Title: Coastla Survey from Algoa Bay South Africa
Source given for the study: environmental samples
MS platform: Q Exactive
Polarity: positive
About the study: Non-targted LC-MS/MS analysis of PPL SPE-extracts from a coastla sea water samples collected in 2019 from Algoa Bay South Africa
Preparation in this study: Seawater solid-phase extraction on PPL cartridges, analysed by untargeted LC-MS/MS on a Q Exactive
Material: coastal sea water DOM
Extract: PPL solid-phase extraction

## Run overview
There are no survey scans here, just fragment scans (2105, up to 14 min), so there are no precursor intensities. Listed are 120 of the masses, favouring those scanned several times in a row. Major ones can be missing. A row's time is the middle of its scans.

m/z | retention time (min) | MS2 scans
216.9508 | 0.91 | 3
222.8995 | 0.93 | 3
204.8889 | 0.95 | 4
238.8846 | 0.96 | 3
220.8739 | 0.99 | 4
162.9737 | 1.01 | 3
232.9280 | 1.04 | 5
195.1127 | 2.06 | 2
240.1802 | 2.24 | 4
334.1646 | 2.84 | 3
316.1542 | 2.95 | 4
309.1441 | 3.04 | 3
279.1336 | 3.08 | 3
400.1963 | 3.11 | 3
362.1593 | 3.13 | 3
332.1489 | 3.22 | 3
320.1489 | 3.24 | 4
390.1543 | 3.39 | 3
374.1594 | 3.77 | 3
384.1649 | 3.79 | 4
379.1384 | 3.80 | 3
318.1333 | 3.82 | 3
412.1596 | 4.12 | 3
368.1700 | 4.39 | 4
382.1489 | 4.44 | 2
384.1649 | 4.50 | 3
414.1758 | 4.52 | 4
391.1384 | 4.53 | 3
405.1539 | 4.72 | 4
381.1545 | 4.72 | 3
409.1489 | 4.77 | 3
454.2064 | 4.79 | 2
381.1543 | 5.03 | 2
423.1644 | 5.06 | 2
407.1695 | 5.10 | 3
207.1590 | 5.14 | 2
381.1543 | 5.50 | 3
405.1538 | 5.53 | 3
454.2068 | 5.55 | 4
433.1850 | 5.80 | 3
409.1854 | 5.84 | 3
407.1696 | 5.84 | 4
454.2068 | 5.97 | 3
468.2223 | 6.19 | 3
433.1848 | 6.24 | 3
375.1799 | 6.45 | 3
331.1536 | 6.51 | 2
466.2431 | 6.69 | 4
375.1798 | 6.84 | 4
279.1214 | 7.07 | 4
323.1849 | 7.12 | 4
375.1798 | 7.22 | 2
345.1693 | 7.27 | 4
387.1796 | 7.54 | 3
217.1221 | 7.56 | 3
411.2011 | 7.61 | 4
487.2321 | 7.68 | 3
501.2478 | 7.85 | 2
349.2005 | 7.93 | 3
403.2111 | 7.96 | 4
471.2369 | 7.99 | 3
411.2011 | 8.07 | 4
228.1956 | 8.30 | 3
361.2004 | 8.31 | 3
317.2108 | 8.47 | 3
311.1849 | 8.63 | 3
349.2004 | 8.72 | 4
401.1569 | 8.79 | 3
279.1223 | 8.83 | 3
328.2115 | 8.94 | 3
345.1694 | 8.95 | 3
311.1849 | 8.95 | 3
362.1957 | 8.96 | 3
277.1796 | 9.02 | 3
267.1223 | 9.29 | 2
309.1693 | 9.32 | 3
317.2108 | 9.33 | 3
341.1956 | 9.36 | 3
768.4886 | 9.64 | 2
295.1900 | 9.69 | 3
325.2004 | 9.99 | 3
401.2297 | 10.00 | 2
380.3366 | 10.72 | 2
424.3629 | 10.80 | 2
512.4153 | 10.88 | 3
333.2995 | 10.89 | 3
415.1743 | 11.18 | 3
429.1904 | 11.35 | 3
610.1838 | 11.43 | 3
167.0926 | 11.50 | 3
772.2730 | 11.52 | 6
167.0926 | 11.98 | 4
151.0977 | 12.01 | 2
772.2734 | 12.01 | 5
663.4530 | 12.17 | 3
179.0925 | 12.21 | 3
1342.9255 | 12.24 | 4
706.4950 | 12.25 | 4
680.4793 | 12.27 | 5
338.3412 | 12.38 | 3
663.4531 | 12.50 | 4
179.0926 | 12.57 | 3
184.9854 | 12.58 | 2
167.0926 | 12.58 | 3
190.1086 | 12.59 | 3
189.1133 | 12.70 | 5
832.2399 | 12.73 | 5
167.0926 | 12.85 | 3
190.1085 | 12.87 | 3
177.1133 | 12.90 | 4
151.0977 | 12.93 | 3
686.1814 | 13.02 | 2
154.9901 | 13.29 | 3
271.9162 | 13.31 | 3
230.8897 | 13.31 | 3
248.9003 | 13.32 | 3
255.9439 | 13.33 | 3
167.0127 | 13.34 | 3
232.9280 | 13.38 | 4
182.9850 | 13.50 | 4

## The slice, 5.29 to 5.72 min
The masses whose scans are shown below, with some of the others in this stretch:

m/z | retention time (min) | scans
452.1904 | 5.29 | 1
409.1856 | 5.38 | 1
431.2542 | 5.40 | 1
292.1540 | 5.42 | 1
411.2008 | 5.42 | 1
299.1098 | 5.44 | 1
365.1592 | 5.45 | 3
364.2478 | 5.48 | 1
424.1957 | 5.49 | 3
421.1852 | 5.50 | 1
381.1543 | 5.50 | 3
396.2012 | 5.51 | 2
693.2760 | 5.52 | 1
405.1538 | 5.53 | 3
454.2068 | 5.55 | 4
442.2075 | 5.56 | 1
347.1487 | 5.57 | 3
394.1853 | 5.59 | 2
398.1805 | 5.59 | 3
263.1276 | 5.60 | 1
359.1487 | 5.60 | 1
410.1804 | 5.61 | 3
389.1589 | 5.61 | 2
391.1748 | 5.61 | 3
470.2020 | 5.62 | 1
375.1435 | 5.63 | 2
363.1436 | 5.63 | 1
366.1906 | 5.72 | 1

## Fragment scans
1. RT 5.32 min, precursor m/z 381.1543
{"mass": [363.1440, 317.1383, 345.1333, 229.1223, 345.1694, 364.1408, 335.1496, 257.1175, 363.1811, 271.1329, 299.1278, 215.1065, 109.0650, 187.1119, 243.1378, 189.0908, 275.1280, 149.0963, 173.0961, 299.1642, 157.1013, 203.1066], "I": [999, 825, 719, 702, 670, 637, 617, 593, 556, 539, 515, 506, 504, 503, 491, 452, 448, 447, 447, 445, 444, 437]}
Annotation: Peaks explained: 363.1440 C19H23O7+, 345.1333 C19H21O6+, 317.1383 C18H21O5+, 229.1223 C15H17O2+. Composition C19H25O8+; not identified further.

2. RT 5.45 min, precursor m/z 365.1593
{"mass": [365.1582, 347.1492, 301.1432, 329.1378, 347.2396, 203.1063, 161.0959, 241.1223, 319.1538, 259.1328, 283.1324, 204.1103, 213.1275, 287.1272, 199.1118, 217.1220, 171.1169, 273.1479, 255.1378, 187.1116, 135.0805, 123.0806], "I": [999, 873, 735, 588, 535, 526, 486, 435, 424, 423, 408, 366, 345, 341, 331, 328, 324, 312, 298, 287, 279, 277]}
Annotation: Assigned product ions: 347.1492 C19H23O6+, 329.1378 C19H21O5+, 301.1432 C18H21O4+, 203.1063 C13H15O2+. Composition C19H25O7+; not identified further.

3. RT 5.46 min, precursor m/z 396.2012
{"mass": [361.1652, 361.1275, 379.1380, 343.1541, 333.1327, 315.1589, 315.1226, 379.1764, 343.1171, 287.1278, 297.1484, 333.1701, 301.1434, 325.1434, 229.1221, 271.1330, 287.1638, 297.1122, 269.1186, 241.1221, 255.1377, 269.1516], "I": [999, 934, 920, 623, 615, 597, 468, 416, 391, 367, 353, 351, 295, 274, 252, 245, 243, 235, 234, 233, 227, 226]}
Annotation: Peaks explained: 379.1764 C20H27O7+, 361.1652 C20H25O6+, 343.1541 C20H23O5+, 333.1327 C18H21O6+, 315.1589 C19H23O4+, 315.1226 C18H19O5+. C20H30NO7+; most likely C20H26O7 as [M+NH4]+. No structure assigned.

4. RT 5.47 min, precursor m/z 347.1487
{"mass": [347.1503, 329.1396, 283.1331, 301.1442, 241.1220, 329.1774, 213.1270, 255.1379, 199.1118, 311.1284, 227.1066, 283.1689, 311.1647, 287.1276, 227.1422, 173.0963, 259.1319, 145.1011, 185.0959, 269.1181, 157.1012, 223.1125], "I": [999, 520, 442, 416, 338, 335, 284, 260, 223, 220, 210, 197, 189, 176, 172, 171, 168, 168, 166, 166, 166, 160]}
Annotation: Fragments: 329.1396 C19H21O5+, 301.1442 C18H21O4+, 283.1331 C18H19O3+. Composition C19H23O6+; not identified further.

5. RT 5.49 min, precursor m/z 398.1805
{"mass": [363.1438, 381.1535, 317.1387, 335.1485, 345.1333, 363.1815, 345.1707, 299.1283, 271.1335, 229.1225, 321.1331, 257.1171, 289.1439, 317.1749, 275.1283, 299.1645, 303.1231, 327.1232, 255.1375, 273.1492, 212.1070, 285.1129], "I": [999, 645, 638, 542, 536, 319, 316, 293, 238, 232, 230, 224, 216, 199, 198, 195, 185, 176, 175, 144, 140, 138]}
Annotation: Peaks explained: 363.1438 C19H23O7+, 345.1333 C19H21O6+, 335.1485 C18H23O6+, 317.1387 C18H21O5+. C19H28NO8+; most likely C19H24O8 as [M+NH4]+. No structure assigned.

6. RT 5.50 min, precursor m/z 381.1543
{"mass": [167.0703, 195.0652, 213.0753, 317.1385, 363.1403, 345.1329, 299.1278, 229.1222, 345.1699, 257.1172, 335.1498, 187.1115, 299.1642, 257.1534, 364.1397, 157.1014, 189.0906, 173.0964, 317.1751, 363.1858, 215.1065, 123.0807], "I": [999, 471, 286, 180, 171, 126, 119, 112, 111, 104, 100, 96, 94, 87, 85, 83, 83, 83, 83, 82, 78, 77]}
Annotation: Assigned product ions: 345.1329 C19H21O6+, 317.1385 C18H21O5+, 299.1278 C18H19O4+, 213.0753 C10H13O5+, 195.0652 C10H11O4+, 167.0703 C9H11O3+. Composition C19H25O8+; not identified further.

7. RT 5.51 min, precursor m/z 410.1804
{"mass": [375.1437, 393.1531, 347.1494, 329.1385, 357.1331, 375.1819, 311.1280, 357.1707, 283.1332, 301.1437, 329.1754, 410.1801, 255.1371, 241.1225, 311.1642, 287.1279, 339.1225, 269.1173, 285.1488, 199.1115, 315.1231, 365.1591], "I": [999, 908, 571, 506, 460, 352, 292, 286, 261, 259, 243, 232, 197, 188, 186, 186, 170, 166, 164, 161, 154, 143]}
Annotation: Assigned ions: 375.1437 C20H23O7+, 357.1331 C20H21O6+, 347.1494 C19H23O6+, 329.1385 C19H21O5+. C20H28NO8+; most likely C20H24O8 as [M+NH4]+. No structure assigned.

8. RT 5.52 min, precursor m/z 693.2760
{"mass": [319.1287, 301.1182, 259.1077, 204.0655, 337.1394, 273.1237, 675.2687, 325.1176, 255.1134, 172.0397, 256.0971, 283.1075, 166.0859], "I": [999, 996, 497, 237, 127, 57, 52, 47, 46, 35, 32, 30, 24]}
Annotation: Assigned product ions: 319.1287 C16H19N2O5+, 301.1182 C16H17N2O4+, 259.1077 C14H15N2O3+. C35H41N4O11+; most likely C35H40N4O11 as [M+H]+. No structure assigned.

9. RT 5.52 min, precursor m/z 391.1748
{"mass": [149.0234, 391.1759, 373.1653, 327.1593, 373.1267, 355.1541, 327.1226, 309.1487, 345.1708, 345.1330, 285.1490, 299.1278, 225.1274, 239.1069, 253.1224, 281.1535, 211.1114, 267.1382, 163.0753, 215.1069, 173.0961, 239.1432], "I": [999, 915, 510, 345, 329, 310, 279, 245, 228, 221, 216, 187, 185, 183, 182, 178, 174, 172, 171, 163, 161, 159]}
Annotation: Fragment formulas: 373.1653 C21H25O6+, 149.0234 C8H5O3+. C21H27O7+; most likely C21H26O7 as [M+H]+. No structure assigned.

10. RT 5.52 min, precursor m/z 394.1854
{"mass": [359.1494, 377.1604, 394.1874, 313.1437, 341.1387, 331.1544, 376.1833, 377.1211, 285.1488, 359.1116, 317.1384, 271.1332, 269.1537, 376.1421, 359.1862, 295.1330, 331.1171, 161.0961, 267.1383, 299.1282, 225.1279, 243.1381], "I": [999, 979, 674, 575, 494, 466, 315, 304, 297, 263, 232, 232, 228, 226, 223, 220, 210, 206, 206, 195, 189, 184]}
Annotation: Assigned ions: 377.1604 C20H25O7+, 359.1494 C20H23O6+, 341.1387 C20H21O5+, 313.1437 C19H21O4+. C20H28NO7+; most likely C20H24O7 as [M+NH4]+. No structure assigned.

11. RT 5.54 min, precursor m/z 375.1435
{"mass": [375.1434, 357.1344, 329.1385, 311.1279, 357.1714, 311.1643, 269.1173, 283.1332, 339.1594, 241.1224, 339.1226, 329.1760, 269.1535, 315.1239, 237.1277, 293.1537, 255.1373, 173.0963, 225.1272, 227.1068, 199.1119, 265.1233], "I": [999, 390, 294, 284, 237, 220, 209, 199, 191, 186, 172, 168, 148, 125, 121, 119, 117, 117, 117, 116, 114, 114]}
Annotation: Assigned ions: 357.1344 C20H21O6+, 329.1385 C19H21O5+, 311.1279 C19H19O4+. Composition C20H23O7+; not identified further.

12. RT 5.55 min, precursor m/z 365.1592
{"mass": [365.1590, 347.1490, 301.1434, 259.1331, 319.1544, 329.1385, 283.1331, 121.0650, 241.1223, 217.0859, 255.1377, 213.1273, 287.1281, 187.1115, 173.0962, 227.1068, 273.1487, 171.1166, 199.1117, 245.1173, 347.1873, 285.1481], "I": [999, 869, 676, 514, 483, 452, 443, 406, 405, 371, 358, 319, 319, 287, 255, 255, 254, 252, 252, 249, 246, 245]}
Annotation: Fragment formulas: 347.1490 C19H23O6+, 329.1385 C19H21O5+, 319.1544 C18H23O5+, 301.1434 C18H21O4+, 283.1331 C18H19O3+, 259.1331 C16H19O3+. Composition C19H25O7+; not identified further.

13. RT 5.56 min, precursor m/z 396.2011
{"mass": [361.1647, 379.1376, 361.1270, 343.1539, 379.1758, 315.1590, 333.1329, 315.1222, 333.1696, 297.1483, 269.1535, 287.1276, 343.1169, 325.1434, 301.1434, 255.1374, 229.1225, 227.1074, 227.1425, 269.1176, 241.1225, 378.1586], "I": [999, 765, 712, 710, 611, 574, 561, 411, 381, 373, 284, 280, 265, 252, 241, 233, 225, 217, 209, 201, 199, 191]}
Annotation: Peaks explained: 361.1647 C20H25O6+, 343.1539 C20H23O5+. C20H30NO7+; most likely C20H26O7 as [M+NH4]+. No structure assigned.

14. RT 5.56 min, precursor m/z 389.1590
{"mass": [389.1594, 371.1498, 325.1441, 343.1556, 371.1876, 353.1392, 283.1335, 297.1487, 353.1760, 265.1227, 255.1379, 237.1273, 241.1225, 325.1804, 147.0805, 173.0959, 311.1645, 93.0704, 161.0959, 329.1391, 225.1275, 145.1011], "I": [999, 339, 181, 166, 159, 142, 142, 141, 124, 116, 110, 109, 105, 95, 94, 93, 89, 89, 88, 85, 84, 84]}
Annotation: Peaks explained: 371.1498 C21H23O6+, 325.1441 C20H21O4+. Composition C21H25O7+; not identified further.

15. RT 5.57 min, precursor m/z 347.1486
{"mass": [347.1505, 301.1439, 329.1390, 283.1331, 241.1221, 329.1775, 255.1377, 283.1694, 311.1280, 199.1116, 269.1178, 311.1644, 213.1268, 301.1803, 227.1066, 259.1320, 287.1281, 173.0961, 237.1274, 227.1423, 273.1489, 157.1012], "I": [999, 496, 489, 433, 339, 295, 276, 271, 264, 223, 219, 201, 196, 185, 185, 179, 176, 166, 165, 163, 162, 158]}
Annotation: Composition C19H23O6+; not identified further.

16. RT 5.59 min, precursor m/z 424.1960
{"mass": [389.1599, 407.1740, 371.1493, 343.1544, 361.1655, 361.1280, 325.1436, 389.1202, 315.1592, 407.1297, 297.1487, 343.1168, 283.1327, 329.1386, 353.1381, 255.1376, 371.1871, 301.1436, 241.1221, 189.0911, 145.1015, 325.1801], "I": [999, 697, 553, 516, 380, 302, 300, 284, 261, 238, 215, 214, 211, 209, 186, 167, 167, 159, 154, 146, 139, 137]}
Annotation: Fragment formulas: 389.1599 C21H25O7+, 371.1493 C21H23O6+, 361.1655 C20H25O6+, 361.1280 C19H21O7+, 343.1544 C20H23O5+, 325.1436 C20H21O4+. C21H30NO8+; most likely C21H26O8 as [M+NH4]+. No structure assigned.

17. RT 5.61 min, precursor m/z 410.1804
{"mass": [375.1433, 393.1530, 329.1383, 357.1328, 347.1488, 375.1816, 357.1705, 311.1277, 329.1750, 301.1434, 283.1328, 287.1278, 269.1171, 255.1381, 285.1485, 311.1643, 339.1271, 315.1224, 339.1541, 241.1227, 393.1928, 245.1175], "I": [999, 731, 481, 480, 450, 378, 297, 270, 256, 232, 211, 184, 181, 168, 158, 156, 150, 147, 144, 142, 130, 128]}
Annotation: Assigned ions: 375.1433 C20H23O7+, 357.1328 C20H21O6+, 329.1383 C19H21O5+. C20H28NO8+; most likely C20H24O8 as [M+NH4]+. No structure assigned.

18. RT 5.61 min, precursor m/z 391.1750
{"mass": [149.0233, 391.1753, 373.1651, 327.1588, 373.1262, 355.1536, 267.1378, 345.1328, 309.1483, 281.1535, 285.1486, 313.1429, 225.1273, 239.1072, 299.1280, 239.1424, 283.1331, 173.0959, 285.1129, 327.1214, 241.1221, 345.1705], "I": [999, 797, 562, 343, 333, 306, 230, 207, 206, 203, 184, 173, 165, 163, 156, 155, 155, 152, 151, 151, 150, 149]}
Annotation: Peaks explained: 373.1651 C21H25O6+, 327.1588 C20H23O4+, 149.0233 C8H5O3+. C21H27O7+; most likely C21H26O7 as [M+H]+. No structure assigned.

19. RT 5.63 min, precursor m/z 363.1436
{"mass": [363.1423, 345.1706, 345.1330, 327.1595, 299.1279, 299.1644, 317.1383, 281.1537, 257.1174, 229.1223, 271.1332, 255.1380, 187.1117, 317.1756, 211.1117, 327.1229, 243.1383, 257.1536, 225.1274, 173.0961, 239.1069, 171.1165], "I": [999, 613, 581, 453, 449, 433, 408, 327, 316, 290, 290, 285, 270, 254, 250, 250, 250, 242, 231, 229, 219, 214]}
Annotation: Precursor loses H2O to 345.1330, CH2O2 to 317.1383, CH2O2 + H2O to 299.1279, C6H8O6 to 187.1117. Fragment formulas: 345.1330 C19H21O6+, 299.1279 C18H19O4+. C19H23O7+; most likely C19H22O7 as [M+H]+. No structure assigned.

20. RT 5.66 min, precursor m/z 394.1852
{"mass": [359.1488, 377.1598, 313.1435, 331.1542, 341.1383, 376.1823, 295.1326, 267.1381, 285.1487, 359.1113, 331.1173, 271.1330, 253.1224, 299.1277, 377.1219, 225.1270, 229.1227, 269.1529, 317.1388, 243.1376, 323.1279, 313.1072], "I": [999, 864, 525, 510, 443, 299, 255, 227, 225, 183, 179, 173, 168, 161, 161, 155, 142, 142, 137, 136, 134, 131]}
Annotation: Assigned product ions: 377.1598 C20H25O7+, 359.1488 C20H23O6+, 331.1542 C19H23O5+, 313.1435 C19H21O4+. C20H28NO7+; most likely C20H24O7 as [M+NH4]+. No structure assigned.

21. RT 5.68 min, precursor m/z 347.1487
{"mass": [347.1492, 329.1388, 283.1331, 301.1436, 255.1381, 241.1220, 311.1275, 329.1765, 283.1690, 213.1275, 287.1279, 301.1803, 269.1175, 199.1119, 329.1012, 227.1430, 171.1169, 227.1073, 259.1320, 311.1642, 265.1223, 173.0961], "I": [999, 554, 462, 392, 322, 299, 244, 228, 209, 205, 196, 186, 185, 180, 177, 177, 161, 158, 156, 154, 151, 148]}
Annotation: Fragment formulas: 329.1388 C19H21O5+, 301.1436 C18H21O4+, 283.1331 C18H19O3+. Composition C19H23O6+; not identified further.

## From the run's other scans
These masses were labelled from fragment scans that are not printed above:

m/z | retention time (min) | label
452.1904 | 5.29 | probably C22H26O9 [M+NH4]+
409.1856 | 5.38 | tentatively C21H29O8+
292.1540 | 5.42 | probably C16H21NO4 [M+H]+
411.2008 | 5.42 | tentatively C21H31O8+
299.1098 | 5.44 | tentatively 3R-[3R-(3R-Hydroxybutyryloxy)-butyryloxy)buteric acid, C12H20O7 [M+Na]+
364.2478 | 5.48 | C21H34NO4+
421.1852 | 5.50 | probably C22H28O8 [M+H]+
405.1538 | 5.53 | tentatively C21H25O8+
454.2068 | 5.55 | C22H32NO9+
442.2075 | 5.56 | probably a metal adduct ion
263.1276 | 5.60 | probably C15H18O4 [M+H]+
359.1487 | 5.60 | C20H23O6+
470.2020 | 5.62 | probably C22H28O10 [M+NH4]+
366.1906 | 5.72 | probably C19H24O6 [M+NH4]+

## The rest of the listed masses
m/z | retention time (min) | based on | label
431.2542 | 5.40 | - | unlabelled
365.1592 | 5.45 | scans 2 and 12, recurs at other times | C19H25O7+ (perhaps background, or a peak's tail)
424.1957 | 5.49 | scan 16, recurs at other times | probably C21H26O8 [M+NH4]+ (perhaps background, or a peak's tail)
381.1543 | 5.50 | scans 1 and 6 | C19H25O8+
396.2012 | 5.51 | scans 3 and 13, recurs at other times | probably C20H26O7 [M+NH4]+ (perhaps background, or a peak's tail)
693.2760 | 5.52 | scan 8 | probably C35H40N4O11 [M+H]+
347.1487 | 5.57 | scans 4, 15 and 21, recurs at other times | C19H23O6+ (perhaps background, or a peak's tail)
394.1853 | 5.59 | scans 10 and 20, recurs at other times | probably C20H24O7 [M+NH4]+ (perhaps background, or a peak's tail)
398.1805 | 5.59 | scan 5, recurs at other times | probably C19H24O8 [M+NH4]+ (perhaps background, or a peak's tail)
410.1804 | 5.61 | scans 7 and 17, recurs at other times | probably C20H24O8 [M+NH4]+ (perhaps background, or a peak's tail)
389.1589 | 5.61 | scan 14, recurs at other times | C21H25O7+ (perhaps background, or a peak's tail)
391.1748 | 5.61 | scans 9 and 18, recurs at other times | probably C21H26O7 [M+H]+ (perhaps background, or a peak's tail)
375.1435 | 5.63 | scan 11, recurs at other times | C20H23O7+ (perhaps background, or a peak's tail)
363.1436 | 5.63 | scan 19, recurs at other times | probably C19H22O7 [M+H]+ (perhaps background, or a peak's tail)